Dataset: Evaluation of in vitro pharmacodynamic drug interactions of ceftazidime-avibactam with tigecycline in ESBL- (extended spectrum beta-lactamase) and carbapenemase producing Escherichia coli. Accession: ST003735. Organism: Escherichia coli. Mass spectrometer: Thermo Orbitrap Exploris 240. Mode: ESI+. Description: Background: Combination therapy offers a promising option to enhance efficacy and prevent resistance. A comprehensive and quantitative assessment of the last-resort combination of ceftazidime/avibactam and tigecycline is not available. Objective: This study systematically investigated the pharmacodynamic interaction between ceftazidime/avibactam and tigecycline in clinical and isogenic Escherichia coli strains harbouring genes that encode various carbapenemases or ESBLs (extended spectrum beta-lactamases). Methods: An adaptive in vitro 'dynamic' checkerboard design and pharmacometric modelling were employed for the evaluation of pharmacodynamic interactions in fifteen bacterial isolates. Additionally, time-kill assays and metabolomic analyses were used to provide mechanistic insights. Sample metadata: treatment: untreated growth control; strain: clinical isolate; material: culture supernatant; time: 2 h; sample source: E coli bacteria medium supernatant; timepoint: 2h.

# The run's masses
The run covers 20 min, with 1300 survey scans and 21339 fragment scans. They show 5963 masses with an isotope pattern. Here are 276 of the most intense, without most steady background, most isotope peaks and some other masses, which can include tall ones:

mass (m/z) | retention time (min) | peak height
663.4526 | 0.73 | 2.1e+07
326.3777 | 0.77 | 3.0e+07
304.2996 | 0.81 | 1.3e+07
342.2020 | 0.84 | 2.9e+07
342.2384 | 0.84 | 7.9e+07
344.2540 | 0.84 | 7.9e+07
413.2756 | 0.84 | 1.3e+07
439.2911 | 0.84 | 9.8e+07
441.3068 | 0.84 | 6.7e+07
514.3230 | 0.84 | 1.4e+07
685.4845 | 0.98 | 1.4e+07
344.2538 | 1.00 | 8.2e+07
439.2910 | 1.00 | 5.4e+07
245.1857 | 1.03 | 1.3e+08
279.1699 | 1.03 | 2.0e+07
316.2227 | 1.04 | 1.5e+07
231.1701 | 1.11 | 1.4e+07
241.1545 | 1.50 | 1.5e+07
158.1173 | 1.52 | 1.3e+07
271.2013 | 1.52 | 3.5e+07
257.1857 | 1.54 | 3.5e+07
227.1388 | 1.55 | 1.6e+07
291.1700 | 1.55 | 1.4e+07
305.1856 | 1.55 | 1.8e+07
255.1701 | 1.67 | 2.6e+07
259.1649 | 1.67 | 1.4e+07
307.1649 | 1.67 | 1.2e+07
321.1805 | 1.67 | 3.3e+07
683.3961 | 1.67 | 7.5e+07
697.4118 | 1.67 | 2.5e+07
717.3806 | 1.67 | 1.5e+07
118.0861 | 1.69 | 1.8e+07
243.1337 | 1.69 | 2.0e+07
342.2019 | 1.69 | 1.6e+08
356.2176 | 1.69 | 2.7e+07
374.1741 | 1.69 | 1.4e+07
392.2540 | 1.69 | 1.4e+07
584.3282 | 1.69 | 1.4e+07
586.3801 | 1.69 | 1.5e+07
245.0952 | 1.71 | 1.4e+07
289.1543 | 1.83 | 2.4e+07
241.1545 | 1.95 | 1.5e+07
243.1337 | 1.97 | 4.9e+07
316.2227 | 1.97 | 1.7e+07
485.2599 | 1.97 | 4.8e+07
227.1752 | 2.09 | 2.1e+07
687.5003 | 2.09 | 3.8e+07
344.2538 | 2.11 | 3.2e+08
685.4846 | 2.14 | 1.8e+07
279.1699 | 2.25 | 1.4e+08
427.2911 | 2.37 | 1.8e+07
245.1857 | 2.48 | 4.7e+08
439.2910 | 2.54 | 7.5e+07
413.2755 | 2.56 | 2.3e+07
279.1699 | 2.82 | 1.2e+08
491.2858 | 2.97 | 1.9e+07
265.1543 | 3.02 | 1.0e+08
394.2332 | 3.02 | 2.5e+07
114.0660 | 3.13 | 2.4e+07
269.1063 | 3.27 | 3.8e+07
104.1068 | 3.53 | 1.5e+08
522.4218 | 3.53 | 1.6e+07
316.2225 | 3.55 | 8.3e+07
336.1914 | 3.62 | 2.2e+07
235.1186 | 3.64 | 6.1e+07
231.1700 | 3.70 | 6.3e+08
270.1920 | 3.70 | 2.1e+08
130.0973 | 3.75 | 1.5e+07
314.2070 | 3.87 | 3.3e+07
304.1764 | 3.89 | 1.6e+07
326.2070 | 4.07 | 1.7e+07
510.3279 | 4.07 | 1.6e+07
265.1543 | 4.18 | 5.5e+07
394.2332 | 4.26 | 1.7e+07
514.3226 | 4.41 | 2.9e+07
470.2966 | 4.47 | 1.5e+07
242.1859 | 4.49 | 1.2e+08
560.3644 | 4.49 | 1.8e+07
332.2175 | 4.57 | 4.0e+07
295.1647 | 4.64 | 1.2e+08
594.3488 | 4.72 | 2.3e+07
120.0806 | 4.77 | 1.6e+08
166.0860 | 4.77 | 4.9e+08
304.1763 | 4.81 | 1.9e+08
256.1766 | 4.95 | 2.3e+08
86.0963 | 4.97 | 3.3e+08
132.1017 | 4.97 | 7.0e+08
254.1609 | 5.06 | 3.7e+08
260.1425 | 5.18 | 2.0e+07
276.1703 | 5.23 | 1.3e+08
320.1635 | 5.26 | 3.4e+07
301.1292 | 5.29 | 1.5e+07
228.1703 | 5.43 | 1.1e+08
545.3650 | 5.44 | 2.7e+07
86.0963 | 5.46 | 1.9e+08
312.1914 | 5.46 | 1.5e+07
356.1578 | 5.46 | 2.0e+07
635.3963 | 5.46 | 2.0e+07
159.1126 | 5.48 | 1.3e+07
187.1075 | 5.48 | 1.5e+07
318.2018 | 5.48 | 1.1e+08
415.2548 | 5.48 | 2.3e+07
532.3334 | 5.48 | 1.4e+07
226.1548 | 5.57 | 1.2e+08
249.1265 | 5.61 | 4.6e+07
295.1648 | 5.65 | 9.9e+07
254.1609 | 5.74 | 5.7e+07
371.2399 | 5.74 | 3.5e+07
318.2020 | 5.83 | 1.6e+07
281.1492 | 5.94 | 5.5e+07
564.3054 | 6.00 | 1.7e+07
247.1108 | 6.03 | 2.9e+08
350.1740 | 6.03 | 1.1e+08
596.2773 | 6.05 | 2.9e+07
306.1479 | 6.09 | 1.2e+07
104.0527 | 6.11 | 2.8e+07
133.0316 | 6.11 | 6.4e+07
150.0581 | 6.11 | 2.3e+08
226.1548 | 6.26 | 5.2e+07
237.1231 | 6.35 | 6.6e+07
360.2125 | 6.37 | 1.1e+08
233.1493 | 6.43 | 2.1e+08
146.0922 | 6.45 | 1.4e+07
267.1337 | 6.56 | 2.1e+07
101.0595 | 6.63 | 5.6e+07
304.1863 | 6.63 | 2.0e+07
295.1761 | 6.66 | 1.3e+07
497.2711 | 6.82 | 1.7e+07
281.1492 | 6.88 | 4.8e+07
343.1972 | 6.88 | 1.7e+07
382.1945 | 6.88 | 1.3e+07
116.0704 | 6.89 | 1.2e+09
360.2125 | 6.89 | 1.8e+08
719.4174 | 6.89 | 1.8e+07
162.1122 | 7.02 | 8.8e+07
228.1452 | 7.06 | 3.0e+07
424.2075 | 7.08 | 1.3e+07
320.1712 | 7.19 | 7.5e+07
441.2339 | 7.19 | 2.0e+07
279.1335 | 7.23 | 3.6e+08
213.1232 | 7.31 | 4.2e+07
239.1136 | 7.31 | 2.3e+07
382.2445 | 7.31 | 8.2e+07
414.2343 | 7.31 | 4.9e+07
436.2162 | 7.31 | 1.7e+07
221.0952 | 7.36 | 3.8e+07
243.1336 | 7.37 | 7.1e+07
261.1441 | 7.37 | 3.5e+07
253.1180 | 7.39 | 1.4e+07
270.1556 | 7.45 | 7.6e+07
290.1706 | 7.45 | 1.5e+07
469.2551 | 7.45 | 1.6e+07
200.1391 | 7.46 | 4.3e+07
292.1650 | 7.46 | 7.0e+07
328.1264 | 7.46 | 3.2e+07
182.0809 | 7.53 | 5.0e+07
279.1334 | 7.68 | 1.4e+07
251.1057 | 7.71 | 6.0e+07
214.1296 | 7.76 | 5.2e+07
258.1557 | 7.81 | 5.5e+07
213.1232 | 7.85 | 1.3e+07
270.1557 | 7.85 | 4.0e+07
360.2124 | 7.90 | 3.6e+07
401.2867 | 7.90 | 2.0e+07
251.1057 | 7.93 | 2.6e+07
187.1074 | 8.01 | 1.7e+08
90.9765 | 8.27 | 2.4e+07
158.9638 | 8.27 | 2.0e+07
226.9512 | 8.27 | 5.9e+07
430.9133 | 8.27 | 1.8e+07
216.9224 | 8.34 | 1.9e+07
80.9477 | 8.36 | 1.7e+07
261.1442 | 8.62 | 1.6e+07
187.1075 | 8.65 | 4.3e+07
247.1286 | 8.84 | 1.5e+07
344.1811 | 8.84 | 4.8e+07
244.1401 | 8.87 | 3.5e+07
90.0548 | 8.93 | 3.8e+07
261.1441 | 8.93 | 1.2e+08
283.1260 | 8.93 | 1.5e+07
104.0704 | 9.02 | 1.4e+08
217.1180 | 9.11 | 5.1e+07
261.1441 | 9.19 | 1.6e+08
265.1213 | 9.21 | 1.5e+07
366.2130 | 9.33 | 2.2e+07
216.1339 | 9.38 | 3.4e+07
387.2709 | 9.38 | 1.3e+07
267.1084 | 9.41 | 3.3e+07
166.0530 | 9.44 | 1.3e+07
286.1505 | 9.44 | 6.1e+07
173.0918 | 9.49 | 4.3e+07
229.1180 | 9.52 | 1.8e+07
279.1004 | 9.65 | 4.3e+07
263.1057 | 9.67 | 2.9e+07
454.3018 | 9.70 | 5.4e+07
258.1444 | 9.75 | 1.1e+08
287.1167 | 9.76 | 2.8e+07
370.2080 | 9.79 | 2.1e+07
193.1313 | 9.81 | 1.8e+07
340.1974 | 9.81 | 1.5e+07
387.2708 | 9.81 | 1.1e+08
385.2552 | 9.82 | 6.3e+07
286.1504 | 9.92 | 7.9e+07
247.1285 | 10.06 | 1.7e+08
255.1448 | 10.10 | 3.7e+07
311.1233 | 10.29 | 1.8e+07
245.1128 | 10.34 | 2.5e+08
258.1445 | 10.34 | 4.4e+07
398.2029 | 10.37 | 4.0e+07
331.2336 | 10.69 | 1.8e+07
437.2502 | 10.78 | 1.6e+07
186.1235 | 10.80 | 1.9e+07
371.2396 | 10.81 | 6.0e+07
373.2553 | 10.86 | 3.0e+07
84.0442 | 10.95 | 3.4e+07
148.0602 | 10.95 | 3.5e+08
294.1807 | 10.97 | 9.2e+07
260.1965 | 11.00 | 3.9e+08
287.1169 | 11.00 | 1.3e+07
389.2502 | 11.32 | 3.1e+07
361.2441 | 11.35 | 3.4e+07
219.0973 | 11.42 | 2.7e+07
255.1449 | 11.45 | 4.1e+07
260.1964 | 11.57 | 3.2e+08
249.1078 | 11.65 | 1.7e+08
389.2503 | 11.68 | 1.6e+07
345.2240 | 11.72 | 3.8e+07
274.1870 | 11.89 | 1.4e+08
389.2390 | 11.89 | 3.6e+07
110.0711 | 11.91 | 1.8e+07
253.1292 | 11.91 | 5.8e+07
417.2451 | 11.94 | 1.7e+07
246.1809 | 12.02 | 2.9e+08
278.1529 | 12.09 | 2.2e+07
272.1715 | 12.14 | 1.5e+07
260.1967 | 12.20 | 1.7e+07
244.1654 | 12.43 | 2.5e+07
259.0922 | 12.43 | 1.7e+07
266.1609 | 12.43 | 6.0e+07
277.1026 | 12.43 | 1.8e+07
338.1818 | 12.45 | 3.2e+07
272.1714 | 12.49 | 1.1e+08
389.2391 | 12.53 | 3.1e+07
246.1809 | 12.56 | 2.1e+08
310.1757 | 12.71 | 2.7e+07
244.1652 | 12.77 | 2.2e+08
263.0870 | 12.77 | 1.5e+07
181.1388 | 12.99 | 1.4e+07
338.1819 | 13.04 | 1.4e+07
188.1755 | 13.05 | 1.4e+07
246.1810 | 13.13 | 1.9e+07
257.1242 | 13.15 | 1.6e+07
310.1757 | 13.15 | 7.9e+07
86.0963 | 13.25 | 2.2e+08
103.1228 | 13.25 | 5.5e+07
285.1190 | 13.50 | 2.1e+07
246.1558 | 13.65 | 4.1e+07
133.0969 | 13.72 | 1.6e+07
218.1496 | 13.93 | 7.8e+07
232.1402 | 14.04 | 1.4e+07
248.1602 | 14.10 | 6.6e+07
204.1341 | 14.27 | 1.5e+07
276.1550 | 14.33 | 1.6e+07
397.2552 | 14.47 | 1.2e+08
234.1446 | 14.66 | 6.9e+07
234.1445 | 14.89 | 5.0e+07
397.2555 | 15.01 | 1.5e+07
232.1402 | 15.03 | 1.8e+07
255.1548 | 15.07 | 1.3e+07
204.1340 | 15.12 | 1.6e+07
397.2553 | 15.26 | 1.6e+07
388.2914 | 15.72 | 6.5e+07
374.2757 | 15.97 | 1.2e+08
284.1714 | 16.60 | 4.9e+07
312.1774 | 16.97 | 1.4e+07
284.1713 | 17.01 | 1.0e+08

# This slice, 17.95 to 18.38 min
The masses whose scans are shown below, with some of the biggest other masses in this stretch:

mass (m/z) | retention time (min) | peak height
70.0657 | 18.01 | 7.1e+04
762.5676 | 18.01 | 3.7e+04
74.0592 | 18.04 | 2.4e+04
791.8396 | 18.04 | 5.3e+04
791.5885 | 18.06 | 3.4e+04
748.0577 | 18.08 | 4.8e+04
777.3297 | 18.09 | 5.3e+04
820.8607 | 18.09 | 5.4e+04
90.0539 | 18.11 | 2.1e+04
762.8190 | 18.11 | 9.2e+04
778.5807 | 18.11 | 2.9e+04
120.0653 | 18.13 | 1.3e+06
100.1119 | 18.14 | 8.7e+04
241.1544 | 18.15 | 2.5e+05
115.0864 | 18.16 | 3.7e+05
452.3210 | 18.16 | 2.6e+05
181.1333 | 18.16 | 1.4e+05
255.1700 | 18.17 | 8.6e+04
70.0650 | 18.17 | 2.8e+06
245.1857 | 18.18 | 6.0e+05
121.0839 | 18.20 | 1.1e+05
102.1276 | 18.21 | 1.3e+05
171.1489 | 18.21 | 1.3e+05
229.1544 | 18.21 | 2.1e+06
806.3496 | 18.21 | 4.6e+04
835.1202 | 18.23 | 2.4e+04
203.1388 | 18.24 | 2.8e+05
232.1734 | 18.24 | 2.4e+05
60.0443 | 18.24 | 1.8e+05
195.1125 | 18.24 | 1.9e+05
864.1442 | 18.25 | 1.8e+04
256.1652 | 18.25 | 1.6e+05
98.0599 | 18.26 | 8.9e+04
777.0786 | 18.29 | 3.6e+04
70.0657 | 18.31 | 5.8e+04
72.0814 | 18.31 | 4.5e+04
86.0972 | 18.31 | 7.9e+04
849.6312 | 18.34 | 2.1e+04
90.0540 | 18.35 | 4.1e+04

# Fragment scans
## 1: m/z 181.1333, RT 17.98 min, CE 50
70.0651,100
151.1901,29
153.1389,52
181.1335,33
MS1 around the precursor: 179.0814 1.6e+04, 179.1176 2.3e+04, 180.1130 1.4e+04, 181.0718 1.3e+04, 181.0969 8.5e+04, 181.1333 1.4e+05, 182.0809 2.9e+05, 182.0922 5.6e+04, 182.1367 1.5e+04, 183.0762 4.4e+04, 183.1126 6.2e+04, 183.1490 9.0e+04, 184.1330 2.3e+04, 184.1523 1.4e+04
The ion is C10H17N2O+. (p = 0.99).
Peak assignments:
  181.1335 C10H17N2O+ (precursor)
  153.1389 C9H17N2+ loss of CO
  70.0651 C4H8N+
Structure candidates for C10H16N2O [M+H]+, most likely first:
  0.08 Smipine, O=CN1CCCCC1C1=NCCC1
  0.07 2-(3,4-dihydro-2H-pyrrol-4-yl)piperidine-1-carbaldehyde, O=CN1CCCCC1C1C=NCC1
  0.85 none of these

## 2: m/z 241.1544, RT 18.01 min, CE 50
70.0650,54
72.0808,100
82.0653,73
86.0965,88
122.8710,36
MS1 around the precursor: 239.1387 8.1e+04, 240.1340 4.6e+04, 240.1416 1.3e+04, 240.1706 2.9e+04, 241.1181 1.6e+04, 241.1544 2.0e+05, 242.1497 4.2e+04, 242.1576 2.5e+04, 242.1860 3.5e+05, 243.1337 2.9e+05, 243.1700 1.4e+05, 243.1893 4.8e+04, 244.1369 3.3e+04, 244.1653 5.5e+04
C12H21N2O3+; most likely C12H20N2O3 as [M+H]+. No structure assigned. (p = 0.79). Class: Carboxylic acids and derivatives.
Peak assignments:
  86.0965 C5H12N+
  82.0653 C5H8N+
  72.0808 C4H10N+
  70.0650 C4H8N+

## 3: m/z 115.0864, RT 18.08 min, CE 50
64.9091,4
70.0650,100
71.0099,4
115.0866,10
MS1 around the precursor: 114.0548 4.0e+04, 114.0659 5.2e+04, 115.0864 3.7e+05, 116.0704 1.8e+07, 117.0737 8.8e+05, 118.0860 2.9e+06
C5H11N2O+; most likely C5H10N2O as [M+H]+. No structure assigned. (p = 0.83). Class: Carboxylic acids and derivatives.
Peak assignments:
  115.0866 C5H11N2O+ (precursor)
  70.0650 C4H8N+ loss of CH3NO

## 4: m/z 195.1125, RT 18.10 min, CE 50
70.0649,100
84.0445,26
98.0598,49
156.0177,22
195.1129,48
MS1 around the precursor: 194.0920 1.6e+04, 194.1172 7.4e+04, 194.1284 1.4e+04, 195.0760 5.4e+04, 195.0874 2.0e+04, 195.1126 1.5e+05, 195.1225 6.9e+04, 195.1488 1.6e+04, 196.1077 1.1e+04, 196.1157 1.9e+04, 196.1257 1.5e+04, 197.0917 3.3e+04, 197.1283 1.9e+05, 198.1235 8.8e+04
C10H15N2O2+; most likely C10H14N2O2 as [M+H]+. No structure assigned. (p = 0.80) The spectrum may be mixed.
Peak assignments:
  195.1129 C10H15N2O2+ (precursor)
  98.0598 C5H8NO+ loss of C5H7NO
  84.0445 C4H6NO+
  70.0649 C4H8N+
Structure candidates for C10H14N2O2 [M+H]+, most likely first:
  0.40 O=C1C2CCCN2C(=O)C2CCCN12
  0.60 none of these

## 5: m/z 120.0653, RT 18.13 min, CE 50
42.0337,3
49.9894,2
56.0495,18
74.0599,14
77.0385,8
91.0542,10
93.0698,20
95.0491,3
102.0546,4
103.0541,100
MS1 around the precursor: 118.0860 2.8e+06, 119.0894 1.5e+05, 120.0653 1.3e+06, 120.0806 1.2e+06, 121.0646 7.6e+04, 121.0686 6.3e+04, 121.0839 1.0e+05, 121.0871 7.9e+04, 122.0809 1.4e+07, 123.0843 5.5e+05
The ion is C4H10NO3+.

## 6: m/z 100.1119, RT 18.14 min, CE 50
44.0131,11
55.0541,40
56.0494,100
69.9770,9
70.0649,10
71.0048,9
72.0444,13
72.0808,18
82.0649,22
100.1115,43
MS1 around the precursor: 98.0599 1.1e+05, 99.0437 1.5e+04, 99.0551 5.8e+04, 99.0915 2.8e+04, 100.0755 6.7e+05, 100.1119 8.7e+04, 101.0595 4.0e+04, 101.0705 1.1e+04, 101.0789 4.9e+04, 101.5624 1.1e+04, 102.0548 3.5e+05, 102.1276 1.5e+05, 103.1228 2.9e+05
C6H14N+; most likely C6H13N as [M+H]+. No structure assigned. (p = 0.96).
Peak assignments:
  100.1115 C6H14N+ (precursor)
  72.0808 C4H10N+ loss of C2H4
  70.0649 C4H8N+ loss of C2H6
  56.0494 C3H6N+ loss of C3H8
  55.0541 C4H7+ loss of C2H7N
Structure candidates for C6H13N [M+H]+, most likely first:
  0.20 Cyclohexylamine, NC1CCCCC1
  0.08 4-Methylpiperidine, CC1CCNCC1
  0.03 Hexamethyleneimine, C1CCCNCC1
  0.69 none of these

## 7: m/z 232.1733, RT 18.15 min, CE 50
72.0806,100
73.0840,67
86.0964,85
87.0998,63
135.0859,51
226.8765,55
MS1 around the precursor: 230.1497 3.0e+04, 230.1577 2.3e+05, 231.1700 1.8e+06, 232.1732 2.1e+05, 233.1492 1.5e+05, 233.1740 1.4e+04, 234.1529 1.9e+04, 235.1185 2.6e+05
The ion is C11H23N2O3+. What was isolated is the M+1 isotope of that ion.

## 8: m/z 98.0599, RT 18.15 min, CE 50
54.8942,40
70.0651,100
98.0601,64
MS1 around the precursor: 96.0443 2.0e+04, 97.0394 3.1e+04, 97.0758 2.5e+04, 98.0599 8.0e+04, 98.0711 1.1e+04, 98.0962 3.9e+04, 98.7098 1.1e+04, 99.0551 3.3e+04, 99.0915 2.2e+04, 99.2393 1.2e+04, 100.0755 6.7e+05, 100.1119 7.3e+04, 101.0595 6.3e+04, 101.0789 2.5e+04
The ion is C5H8NO+. A better scan would help confirm this. (p = 0.98).
Peak assignments:
  98.0601 C5H8NO+ (precursor)
  70.0651 C4H8N+ loss of CO
Structure candidates for C5H9NO2 [M+H-H2O]+, most likely first:
  0.11 4-iminopentanoic acid, CC(=N)CCC(=O)O
  0.89 none of these

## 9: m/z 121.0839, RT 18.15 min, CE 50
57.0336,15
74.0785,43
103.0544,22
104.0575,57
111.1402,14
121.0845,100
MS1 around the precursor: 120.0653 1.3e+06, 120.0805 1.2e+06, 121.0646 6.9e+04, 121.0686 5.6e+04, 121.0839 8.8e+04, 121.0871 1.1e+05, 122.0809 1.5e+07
The ion is C8H10N+. What was isolated is the M+1 isotope of that ion. The spectrum may be mixed.

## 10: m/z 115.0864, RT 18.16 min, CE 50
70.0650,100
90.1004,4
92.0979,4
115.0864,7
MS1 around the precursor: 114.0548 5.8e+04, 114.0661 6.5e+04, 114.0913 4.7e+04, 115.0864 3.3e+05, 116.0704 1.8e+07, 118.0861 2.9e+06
C5H11N2O+; most likely C5H10N2O as [M+H]+. No structure assigned. (p = 0.83). Class: Carboxylic acids and derivatives.
Peak assignments:
  115.0864 C5H11N2O+ (precursor)
  70.0650 C4H8N+ loss of CH3NO

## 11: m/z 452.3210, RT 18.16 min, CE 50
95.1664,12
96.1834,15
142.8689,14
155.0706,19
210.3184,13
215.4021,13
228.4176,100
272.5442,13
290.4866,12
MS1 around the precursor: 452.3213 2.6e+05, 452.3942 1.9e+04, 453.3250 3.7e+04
The ion is C22H46NO8+. A better scan would help confirm this. Some main peaks are unassigned, so the spectrum may be mixed.

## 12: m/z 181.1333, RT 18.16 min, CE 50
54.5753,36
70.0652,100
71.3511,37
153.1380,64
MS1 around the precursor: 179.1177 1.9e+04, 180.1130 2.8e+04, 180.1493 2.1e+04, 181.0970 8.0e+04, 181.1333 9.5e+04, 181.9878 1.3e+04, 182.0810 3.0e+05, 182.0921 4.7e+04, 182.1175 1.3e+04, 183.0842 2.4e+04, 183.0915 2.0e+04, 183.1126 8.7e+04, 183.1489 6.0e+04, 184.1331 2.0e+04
The ion is C10H17N2O+. (p = 1.00).
Peak assignments:
  153.1380 C9H17N2+ loss of CO
  70.0652 C4H8N+

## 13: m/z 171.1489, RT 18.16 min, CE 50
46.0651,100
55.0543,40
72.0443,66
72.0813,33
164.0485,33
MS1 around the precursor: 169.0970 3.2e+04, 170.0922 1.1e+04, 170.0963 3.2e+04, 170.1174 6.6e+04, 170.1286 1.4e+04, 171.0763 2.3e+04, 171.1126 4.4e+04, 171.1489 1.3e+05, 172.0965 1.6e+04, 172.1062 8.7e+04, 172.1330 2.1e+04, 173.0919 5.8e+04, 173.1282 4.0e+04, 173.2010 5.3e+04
C9H19N2O+; most likely C9H18N2O as [M+H]+. No structure assigned. (p = 0.92). Class: Organic carbonic acids and derivatives.
Peak assignments:
  72.0813 C4H10N+ loss of C5H9NO
  72.0443 C3H6NO+ loss of C6H13N
  55.0543 C4H7+
  46.0651 C2H8N+
Structure candidates for C9H18N2O [M+H]+, most likely first:
  0.10 1-Cyclohexyl-3-ethylurea, CCNC(=O)NC1CCCCC1
  0.04 CC(C)C(N)C(=O)N1CCCC1
  0.86 none of these

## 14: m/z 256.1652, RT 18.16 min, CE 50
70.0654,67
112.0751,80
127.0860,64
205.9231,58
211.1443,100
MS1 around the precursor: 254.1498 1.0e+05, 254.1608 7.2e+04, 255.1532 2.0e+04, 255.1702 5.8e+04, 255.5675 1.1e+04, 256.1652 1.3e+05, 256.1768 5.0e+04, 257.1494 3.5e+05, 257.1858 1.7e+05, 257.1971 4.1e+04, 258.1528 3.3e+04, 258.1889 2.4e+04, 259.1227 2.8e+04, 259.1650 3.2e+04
C12H22N3O3+; most likely C12H21N3O3 as [M+H]+. No structure assigned. (p = 0.72). Class: Carboxylic acids and derivatives.
Peak assignments:
  211.1443 C11H19N2O2+ loss of CH3NO
  127.0860 C6H11N2O+
  112.0751 C6H10NO+
  70.0654 C4H8N+

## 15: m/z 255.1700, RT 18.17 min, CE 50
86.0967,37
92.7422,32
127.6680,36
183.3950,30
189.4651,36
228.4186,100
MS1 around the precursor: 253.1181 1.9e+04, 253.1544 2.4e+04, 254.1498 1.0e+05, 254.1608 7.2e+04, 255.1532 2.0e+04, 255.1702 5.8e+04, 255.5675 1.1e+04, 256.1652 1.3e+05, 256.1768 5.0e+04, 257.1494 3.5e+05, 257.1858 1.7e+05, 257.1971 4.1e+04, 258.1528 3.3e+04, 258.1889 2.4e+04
The ion is C13H23N2O3+. A better scan would help confirm this. Some main peaks are unassigned, so the spectrum may be mixed.

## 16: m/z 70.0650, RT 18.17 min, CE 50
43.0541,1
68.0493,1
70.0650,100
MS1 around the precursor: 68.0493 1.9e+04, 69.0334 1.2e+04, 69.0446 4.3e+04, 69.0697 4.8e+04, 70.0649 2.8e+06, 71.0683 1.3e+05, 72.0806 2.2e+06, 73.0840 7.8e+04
The ion is C4H8N+. (p = 0.99).
Peak assignments:
  70.0650 C4H8N+ (precursor)
  43.0541 C3H7+ loss of HCN

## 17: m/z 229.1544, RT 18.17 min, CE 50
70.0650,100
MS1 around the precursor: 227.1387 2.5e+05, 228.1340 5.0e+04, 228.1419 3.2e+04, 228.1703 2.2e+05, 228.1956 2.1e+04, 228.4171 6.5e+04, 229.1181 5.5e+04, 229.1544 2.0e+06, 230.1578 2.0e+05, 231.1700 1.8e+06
C11H21N2O3+; most likely C11H20N2O3 as [M+H]+. No structure assigned. (p = 0.76).
Peak assignments:
  70.0650 C4H8N+
Structure candidates for C11H20N2O3 [M+H]+, most likely first:
  0.14 Pro-ile, CCC(C)C(NC(=O)C1CCCN1)C(=O)O
  0.86 none of these

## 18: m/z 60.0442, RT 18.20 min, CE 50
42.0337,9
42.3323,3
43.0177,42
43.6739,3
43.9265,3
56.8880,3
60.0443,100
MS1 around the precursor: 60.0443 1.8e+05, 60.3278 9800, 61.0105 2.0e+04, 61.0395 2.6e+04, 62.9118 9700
The ion is C2H6NO+. (p = 0.99).
Peak assignments:
  60.0443 C2H6NO+ (precursor)
  43.0177 C2H3O+ loss of NH3
  42.0337 C2H4N+ loss of H2O

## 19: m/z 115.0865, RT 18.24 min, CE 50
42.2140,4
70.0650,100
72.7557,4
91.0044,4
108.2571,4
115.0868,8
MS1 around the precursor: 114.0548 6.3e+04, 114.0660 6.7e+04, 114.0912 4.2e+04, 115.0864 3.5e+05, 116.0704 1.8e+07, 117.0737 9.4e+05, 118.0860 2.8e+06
C5H11N2O+; most likely C5H10N2O as [M+H]+. No structure assigned. (p = 0.78). Class: Carboxylic acids and derivatives. A better scan would help confirm this.
Peak assignments:
  115.0868 C5H11N2O+ (precursor)
  70.0650 C4H8N+ loss of CH3NO
Structure candidates for C5H10N2O [M+H]+, most likely first:
  0.29 prolinamide, NC(=O)C1CCCN1
  0.03 3-aminopiperidin-2-one, NC1CCCNC1=O
  0.68 none of these

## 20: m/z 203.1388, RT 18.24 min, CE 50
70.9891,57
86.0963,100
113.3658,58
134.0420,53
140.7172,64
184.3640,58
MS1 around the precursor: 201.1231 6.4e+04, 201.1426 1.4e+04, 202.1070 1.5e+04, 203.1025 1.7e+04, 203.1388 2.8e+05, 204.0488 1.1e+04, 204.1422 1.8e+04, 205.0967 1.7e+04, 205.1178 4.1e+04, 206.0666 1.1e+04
Ion formula probably C9H19N2O3+. Some main peaks are unassigned, so the spectrum may be mixed.

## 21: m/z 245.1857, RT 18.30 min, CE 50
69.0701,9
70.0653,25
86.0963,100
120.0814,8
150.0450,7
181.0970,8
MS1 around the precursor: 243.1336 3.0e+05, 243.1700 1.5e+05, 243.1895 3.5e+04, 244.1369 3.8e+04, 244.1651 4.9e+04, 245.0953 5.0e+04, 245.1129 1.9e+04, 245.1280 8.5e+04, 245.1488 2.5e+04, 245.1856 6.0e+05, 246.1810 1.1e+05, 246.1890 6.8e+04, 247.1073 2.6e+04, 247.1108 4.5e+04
Tentatively H-Leu-Ile-OH, CCC(C)C(NC(=O)C(N)CC(C)C)C(=O)O or a related isomer (C12H24N2O3, [M+H]+). (p = 0.57). Class: Carboxylic acids and derivatives.
Peak assignments:
  120.0814 C8H10N+
  86.0963 C5H12N+
  70.0653 C4H8N+
  69.0701 C5H9+

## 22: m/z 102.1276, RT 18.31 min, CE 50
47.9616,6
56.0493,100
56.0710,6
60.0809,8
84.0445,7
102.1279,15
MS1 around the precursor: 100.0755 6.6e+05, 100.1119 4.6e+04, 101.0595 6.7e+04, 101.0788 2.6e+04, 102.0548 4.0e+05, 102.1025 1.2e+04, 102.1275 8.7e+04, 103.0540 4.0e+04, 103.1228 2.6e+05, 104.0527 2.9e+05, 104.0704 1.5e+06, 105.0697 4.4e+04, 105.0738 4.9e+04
The ion is C6H16N+. The spectrum may be mixed.

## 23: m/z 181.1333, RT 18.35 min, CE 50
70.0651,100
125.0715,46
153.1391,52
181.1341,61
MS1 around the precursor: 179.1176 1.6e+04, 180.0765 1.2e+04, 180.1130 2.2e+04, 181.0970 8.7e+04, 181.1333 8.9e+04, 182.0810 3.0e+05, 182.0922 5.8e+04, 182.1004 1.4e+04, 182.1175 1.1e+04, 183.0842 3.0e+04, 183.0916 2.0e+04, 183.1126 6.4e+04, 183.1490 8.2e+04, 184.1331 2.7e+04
The ion is C10H17N2O+. (p = 0.99).
Peak assignments:
  181.1341 C10H17N2O+ (precursor)
  153.1391 C9H17N2+ loss of CO
  125.0715 C6H9N2O+ loss of C4H8
  70.0651 C4H8N+

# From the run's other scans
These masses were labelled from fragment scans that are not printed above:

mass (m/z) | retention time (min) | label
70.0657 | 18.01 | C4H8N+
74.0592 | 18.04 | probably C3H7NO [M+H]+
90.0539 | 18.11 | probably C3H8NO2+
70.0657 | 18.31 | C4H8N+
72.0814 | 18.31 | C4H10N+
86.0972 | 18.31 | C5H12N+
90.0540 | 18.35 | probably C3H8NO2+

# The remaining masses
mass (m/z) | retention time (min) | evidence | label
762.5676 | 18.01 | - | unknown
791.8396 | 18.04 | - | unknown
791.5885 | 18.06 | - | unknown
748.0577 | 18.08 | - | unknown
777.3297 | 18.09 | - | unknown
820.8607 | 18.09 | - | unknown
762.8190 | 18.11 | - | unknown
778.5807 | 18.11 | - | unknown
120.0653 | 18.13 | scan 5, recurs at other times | probably C4H10NO3+ (perhaps background, or a peak's tail)
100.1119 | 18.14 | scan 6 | probably C6H13N [M+H]+
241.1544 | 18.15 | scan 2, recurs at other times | probably C12H20N2O3 [M+H]+ (perhaps background, or a peak's tail)
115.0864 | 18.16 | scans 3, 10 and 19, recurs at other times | probably C5H10N2O [M+H]+ (perhaps background, or a peak's tail)
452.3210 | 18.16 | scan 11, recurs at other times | probably C22H46NO8+ (the spectrum may be mixed) (perhaps background, or a peak's tail)
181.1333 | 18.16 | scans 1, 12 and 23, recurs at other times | C10H17N2O+ (perhaps background, or a peak's tail)
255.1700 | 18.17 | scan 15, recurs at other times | probably C13H23N2O3+ (the spectrum may be mixed) (perhaps background, or a peak's tail)
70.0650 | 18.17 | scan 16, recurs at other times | C4H8N+ (perhaps background, or a peak's tail)
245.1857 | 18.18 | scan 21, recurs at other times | tentatively H-Leu-Ile-OH or an isomer, C12H24N2O3 [M+H]+ (perhaps background, or a peak's tail)
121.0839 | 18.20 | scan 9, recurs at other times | perhaps an isotope peak of C8H10N+ (perhaps background, or a peak's tail)
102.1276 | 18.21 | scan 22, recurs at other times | probably C6H16N+ (the spectrum may be mixed) (perhaps background, or a peak's tail)
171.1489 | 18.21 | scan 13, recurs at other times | probably C9H18N2O [M+H]+ (perhaps background, or a peak's tail)
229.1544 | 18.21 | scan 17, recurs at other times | probably C11H20N2O3 [M+H]+ (perhaps background, or a peak's tail)
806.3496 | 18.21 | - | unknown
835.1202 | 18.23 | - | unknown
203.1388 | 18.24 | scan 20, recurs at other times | tentatively C9H19N2O3+ (the spectrum may be mixed) (perhaps background, or a peak's tail)
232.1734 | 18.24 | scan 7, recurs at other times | perhaps an isotope peak of C11H23N2O3+ (perhaps background, or a peak's tail)
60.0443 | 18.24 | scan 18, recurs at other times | C2H6NO+ (perhaps background, or a peak's tail)
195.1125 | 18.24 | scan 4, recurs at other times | probably C10H14N2O2 [M+H]+ (the spectrum may be mixed) (perhaps background, or a peak's tail)
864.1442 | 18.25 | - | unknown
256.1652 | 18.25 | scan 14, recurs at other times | probably C12H21N3O3 [M+H]+ (perhaps background, or a peak's tail)
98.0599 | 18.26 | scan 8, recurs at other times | probably C5H8NO+ (perhaps background, or a peak's tail)
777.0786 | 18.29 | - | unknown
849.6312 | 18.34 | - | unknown